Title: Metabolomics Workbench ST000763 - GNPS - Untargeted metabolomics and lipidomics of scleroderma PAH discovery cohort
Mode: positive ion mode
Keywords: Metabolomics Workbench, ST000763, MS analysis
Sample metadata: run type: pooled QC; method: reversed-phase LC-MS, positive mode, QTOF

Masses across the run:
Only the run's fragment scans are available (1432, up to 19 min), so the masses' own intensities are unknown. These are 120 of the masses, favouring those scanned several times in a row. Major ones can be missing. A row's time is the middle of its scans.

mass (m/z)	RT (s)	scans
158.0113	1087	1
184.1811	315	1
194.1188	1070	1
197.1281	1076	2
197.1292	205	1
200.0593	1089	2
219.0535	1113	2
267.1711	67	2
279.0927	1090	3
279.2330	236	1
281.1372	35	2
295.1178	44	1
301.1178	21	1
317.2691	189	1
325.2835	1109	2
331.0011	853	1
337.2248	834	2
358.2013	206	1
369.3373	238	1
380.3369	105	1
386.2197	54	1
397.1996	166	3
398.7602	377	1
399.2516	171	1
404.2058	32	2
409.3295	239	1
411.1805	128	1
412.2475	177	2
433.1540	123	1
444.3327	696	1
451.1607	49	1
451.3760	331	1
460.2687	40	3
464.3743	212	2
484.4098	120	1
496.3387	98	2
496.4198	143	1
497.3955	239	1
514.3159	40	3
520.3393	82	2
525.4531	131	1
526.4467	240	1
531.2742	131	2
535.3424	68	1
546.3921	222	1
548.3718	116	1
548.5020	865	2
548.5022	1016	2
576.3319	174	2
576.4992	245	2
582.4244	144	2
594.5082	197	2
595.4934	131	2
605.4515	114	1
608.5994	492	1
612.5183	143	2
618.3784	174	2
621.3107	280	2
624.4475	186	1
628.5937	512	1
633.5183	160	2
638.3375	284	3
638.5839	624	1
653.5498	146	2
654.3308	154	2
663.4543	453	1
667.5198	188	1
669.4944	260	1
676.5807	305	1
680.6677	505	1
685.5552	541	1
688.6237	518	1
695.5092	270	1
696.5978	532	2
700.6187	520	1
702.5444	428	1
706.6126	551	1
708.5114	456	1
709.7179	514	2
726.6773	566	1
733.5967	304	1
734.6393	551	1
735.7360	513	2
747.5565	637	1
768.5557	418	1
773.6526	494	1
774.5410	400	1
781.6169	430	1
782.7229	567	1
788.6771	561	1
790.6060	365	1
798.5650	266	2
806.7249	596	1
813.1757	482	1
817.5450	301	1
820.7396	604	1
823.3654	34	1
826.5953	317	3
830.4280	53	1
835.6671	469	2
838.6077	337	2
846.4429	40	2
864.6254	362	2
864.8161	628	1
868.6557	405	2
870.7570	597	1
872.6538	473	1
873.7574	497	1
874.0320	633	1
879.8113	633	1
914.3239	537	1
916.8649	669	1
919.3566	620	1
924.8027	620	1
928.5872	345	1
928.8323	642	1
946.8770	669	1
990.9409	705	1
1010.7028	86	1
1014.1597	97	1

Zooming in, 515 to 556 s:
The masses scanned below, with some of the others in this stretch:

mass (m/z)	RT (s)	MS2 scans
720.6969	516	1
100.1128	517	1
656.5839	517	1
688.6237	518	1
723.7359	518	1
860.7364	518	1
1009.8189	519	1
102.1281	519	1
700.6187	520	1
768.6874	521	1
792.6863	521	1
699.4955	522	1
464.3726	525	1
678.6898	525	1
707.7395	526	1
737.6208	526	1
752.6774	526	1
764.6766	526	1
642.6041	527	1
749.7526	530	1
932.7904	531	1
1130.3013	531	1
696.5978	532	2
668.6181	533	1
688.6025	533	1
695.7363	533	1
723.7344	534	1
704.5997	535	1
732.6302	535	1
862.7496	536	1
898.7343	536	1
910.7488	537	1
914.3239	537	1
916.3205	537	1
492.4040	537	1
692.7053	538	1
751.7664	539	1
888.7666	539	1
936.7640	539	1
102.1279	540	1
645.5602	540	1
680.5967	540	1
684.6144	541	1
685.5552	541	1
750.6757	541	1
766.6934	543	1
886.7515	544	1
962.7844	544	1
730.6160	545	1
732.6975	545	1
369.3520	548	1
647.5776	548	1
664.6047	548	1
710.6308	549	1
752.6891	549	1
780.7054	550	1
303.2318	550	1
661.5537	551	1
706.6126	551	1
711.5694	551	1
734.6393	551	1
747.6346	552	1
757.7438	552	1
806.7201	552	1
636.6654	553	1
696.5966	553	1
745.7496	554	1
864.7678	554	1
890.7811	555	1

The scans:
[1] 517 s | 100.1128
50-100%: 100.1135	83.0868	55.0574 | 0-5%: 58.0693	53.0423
The ion is C6H14N+.

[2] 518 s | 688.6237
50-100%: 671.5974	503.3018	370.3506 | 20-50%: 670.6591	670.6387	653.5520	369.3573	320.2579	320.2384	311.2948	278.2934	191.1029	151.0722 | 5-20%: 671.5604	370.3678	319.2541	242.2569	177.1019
Ion formula probably C44H82NO4+.

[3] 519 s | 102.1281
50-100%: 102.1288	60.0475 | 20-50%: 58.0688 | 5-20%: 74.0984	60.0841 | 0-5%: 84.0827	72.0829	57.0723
Ion formula probably C6H16N+.

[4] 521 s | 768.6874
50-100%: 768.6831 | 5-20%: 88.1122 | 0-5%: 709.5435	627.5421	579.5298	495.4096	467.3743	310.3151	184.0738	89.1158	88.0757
Fragments with one fitting formula: 88.1122 C5H14N+, 88.0757 C4H10NO+.

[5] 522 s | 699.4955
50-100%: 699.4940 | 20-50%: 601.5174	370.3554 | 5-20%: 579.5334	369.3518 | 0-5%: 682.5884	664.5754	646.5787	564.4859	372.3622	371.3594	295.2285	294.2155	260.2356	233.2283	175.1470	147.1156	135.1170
Ion formula probably C37H73NaO8P+. (p = 0.83). Class: Glycerophospholipids.
Peaks:
  699.4940: precursor
  601.5174: C37H70NaO4+ loss of H3PO4
  579.5334: C35H72NaO4+

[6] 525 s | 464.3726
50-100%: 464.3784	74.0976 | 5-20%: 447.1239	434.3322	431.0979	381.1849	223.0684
Formula candidates: C28H50NO4+, score 0.18. Fragments with one fitting formula: 74.0976 C4H12N+.

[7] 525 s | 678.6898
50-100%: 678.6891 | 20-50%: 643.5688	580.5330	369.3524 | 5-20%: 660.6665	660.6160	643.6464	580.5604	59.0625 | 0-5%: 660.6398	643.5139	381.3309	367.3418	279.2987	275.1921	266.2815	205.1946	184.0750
Likely inorganic or metal-containing ion. (p = 0.80)

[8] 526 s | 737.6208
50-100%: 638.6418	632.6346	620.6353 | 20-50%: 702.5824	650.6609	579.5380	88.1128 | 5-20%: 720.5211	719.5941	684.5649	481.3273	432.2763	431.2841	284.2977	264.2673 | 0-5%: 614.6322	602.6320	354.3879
Ion formula probably C47H81N2O4+. Another ion of the same compound would help confirm this.

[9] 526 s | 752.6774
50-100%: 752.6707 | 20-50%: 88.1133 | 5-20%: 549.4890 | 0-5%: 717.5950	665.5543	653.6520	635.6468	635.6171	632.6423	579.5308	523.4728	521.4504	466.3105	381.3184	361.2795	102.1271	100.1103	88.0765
Fragments with one fitting formula: 102.1271 C6H16N+, 88.1133 C5H14N+, 88.0765 C4H10NO+.

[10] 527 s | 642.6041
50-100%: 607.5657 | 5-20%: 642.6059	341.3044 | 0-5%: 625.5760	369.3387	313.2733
Ion formula probably C39H80NO5+.
Peaks:
  642.6059: precursor
  607.5657: C39H75O4+ loss of H2O + NH3
  341.3044: C21H41O3+

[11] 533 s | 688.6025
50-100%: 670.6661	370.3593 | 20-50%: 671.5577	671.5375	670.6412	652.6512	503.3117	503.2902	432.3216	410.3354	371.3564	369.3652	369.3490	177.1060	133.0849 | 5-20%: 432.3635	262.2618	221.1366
Ion formula probably C47H78NO2+. This scan alone may not settle the call.

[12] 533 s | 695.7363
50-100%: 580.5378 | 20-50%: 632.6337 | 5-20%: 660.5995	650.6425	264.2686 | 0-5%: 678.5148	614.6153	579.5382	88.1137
Likely inorganic or metal-containing ion. (p = 0.80)

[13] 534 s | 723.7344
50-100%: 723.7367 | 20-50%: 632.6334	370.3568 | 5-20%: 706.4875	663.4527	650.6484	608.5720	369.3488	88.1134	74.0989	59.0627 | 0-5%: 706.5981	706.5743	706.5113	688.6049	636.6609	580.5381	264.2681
Formula candidates: C46H95N2O3+, score 0.19.

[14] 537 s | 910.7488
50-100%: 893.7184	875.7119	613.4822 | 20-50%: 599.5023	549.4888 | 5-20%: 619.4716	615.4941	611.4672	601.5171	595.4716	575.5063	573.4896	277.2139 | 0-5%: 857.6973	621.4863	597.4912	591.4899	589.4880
The ion is C57H100NO7+. (p = 0.95). Class: Glycerolipids.
Peaks:
  875.7119: C57H95O6+ loss of H2O + NH3
  621.4863: C41H65O4+
  613.4822: C39H65O5+
  611.4672: C39H63O5+
  599.5023: C39H67O4+
  597.4912: C39H65O4+
  595.4716: C39H63O4+
  575.5063: C37H67O4+
  573.4896: C37H65O4+
  549.4888: C35H65O4+

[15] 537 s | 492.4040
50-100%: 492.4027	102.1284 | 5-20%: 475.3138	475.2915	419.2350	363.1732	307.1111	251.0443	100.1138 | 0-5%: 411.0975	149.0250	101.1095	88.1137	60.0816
Ion formula probably C30H54NO4+. This spectrum alone may not be enough to confirm it. (p = 0.53)

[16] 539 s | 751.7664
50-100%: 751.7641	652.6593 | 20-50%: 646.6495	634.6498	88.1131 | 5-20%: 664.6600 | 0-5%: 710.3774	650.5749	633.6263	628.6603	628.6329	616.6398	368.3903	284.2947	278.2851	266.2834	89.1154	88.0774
Formula candidates: C48H99N2O3+, score 0.43. Fragments with one fitting formula: 88.1131 C5H14N+.

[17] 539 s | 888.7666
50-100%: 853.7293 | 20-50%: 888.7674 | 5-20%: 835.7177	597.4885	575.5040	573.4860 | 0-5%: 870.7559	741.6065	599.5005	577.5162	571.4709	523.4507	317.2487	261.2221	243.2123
C55H102NO7+; most likely C55H98O7 as [M+NH4]+. No structure assigned. (p = 0.99).
Peaks:
  888.7674: precursor
  853.7293: C55H97O6+ loss of H2O + NH3
  835.7177: C55H95O5+ loss of 2 H2O + NH3
  575.5040: C37H67O4+
  573.4860: C37H65O4+

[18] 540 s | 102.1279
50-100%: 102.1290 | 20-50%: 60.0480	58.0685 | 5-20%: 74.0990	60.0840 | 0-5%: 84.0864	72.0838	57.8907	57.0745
Ion formula probably C6H16N+.

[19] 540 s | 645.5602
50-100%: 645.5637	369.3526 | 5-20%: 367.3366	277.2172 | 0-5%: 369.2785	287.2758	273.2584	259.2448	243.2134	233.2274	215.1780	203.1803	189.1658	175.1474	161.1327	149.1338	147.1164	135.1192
A weak lead: CE 18:4, C45H72O2, [M+H]+. (p = 0.60).
Peaks:
  645.5637: precursor
  369.3526: C27H45+
  367.3366: C27H43+
  277.2172: C18H29O2+

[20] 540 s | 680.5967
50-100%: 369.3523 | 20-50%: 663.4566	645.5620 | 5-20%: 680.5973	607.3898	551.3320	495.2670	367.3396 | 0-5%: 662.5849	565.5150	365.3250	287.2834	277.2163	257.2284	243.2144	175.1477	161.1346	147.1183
C45H78NO3+; most likely C45H74O3 as [M+NH4]+. No structure assigned. (p = 0.85). Class: Steroids and steroid derivatives. This scan alone may not settle the call.
Peaks:
  680.5973: precursor
  645.5620: C45H73O2+ loss of H2O + NH3
  369.3523: C27H45+
  277.2163: C18H29O2+

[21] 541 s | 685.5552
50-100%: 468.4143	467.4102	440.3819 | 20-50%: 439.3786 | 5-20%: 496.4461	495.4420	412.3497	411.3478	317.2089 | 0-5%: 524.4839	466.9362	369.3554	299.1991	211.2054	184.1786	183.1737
Comes out with scan 20, and together they fit one molecule, C45H74O3, as [M+NH4]+ there and [M+Na]+ here. The ion is then C45H74NaO3+.

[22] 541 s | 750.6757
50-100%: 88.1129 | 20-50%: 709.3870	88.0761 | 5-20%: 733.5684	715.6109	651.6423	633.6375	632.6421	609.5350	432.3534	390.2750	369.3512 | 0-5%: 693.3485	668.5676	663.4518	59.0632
Fragments with one fitting formula: 88.1129 C5H14N+, 88.0761 C4H10NO+.

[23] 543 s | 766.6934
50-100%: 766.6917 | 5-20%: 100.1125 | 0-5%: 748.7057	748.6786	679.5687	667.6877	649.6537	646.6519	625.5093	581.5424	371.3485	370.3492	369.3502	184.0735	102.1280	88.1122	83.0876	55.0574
Ion formula probably C47H92NO6+. This spectrum alone may not be enough to confirm it. (p = 0.51).
Peaks:
  766.6917: precursor
  646.6519: C43H84NO2+
  370.3492: C26H44N+

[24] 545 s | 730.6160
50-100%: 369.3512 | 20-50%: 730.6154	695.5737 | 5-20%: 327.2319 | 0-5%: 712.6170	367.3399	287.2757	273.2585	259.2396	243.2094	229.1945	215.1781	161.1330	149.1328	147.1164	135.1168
Probably CE 22:6;O, C49H76O3, as [M+NH4]+. (p = 0.85).
Peaks:
  730.6154: precursor
  369.3512: C27H45+
  327.2319: C22H31O2+

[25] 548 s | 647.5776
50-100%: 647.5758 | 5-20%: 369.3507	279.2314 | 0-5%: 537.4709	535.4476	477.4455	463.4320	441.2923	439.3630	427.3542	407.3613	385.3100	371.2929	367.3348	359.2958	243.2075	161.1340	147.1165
A weak lead: CE 18:3, C45H74O2, [M+H]+. (p = 0.51).
Peaks:
  647.5758: precursor
  537.4709: C37H61O2+
  477.4455: C35H57+
  369.3507: C27H45+
  367.3348: C27H43+
  359.2958: C24H39O2+
  279.2314: C18H31O2+
  147.1165: C11H15+

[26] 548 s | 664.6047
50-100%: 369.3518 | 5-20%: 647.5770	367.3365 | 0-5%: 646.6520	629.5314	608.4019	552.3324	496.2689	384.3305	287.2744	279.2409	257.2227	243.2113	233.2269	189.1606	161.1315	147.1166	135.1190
Comes out with scan 25, and together they fit one molecule, C45H74O2, as [M+H]+ there and [M+NH4]+ here. [M+NH4]+ of CE 18:3, C45H74O2 (rule-based lipid annotation).
Peaks:
  647.5770: C45H75O2+ loss of NH3
  369.3518: C27H45+
  367.3365: C27H43+

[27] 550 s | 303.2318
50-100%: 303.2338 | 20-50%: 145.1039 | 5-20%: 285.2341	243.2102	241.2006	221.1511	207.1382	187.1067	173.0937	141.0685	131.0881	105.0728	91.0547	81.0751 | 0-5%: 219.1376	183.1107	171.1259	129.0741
The ion is C20H31O2+.

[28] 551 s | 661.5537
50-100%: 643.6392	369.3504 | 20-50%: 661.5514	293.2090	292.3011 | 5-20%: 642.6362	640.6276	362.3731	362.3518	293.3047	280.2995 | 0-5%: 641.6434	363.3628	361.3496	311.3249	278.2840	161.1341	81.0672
Ion formula probably C45H73O3+. This scan alone may not settle the call.

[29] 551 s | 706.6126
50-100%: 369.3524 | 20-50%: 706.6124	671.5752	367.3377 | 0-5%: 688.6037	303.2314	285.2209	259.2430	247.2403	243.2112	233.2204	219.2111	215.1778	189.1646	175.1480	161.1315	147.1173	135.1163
[M+NH4]+ of CE 20:4;O, C47H76O3. (p = 0.99).
Peaks:
  706.6124: precursor
  671.5752: C47H75O2+ loss of H2O + NH3
  369.3524: C27H45+
  367.3377: C27H43+

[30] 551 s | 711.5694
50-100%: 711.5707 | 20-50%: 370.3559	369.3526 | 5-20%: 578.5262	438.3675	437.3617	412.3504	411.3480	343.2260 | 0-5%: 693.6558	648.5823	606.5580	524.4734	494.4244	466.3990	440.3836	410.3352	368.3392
Appears at about the same time as scan 29, and the two masses fit one molecule, C47H76O3, as [M+NH4]+ there and [M+Na]+ here. The ion is then C47H76NaO3+.

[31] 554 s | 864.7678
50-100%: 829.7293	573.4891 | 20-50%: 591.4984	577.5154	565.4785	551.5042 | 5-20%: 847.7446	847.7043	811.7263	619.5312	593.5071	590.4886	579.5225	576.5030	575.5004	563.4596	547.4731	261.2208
C53H102NO7+; most likely C53H98O7 as [M+NH4]+. No structure assigned. (p = 0.78).
Peaks:
  847.7446: C53H99O7+ loss of NH3
  829.7293: C53H97O6+ loss of H2O + NH3
  619.5312: C39H71O5+
  591.4984: C37H67O5+
  576.5030: C36H66NO4+
  551.5042: C35H67O4+
  547.4731: C35H63O4+
  261.2208: C18H29O+

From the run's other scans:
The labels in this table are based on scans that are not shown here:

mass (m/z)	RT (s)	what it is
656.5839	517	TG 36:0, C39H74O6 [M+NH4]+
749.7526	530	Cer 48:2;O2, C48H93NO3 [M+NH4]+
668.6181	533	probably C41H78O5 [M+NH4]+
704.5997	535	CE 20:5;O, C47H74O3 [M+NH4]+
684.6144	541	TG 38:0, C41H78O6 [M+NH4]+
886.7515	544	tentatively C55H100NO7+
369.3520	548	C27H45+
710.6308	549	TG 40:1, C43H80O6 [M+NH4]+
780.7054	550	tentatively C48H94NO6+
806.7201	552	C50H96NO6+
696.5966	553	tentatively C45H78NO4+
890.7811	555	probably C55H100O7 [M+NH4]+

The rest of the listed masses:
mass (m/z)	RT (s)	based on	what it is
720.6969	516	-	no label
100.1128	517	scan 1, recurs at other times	probably C6H14N+ (perhaps background, or a peak's tail)
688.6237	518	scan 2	tentatively C44H82NO4+
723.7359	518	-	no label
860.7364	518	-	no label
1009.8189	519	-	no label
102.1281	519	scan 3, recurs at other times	tentatively C6H16N+ (perhaps background, or a peak's tail)
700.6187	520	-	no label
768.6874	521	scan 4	no label
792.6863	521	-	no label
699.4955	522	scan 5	tentatively C37H73NaO8P+
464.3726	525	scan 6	no label
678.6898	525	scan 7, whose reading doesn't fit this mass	no label
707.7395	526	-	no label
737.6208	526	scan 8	tentatively C47H81N2O4+
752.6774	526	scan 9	no label
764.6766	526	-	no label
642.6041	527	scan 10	tentatively C39H80NO5+
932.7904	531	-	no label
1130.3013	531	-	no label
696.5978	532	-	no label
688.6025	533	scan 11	tentatively C47H78NO2+
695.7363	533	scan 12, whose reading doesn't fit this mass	no label
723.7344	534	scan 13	no label
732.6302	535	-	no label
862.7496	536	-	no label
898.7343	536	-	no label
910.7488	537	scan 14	C57H100NO7+
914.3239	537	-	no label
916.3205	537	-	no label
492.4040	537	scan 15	tentatively C30H54NO4+
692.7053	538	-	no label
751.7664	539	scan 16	no label
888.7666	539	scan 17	probably C55H98O7 [M+NH4]+
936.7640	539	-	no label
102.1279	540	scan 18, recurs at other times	tentatively C6H16N+ (perhaps background, or a peak's tail)
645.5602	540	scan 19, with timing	tentatively CE 18:4, C45H72O2 [M+H]+, though it may just be [M+H-H2O]+ of the molecule that gives 680.5967 (C45H74O3)
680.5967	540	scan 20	probably C45H74O3 [M+NH4]+
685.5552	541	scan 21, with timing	probably [M+Na]+ of the molecule that gives 680.5967 (C45H74O3)
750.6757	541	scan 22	no label
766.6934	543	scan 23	tentatively C47H92NO6+
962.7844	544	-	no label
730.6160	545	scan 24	likely CE 22:6;O, C49H76O3 [M+NH4]+
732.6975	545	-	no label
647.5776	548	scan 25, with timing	probably [M+H]+ of the molecule that gives 664.6047 (CE 18:3)
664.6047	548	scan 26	CE 18:3, C45H74O2 [M+NH4]+
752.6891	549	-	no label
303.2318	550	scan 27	probably C20H31O2+
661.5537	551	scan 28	tentatively C45H73O3+
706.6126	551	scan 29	CE 20:4;O, C47H76O3 [M+NH4]+
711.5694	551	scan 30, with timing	probably [M+Na]+ of the molecule that gives 706.6126 (CE 20:4;O)
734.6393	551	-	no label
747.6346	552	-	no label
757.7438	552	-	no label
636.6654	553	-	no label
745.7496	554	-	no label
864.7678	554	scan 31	probably C53H98O7 [M+NH4]+

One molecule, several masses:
- At 540 s, 2 masses probably come from one molecule, C45H74O3: 680.5967 [M+NH4]+ and 685.5552 [M+Na]+.
- At 548 s, 2 masses probably come from one molecule, CE 18:3 (C45H74O2): 664.6047 [M+NH4]+ and 647.5776 [M+H]+.
- At 551 s, 2 masses probably come from one molecule, CE 20:4;O (C47H76O3): 706.6126 [M+NH4]+ and 711.5694 [M+Na]+.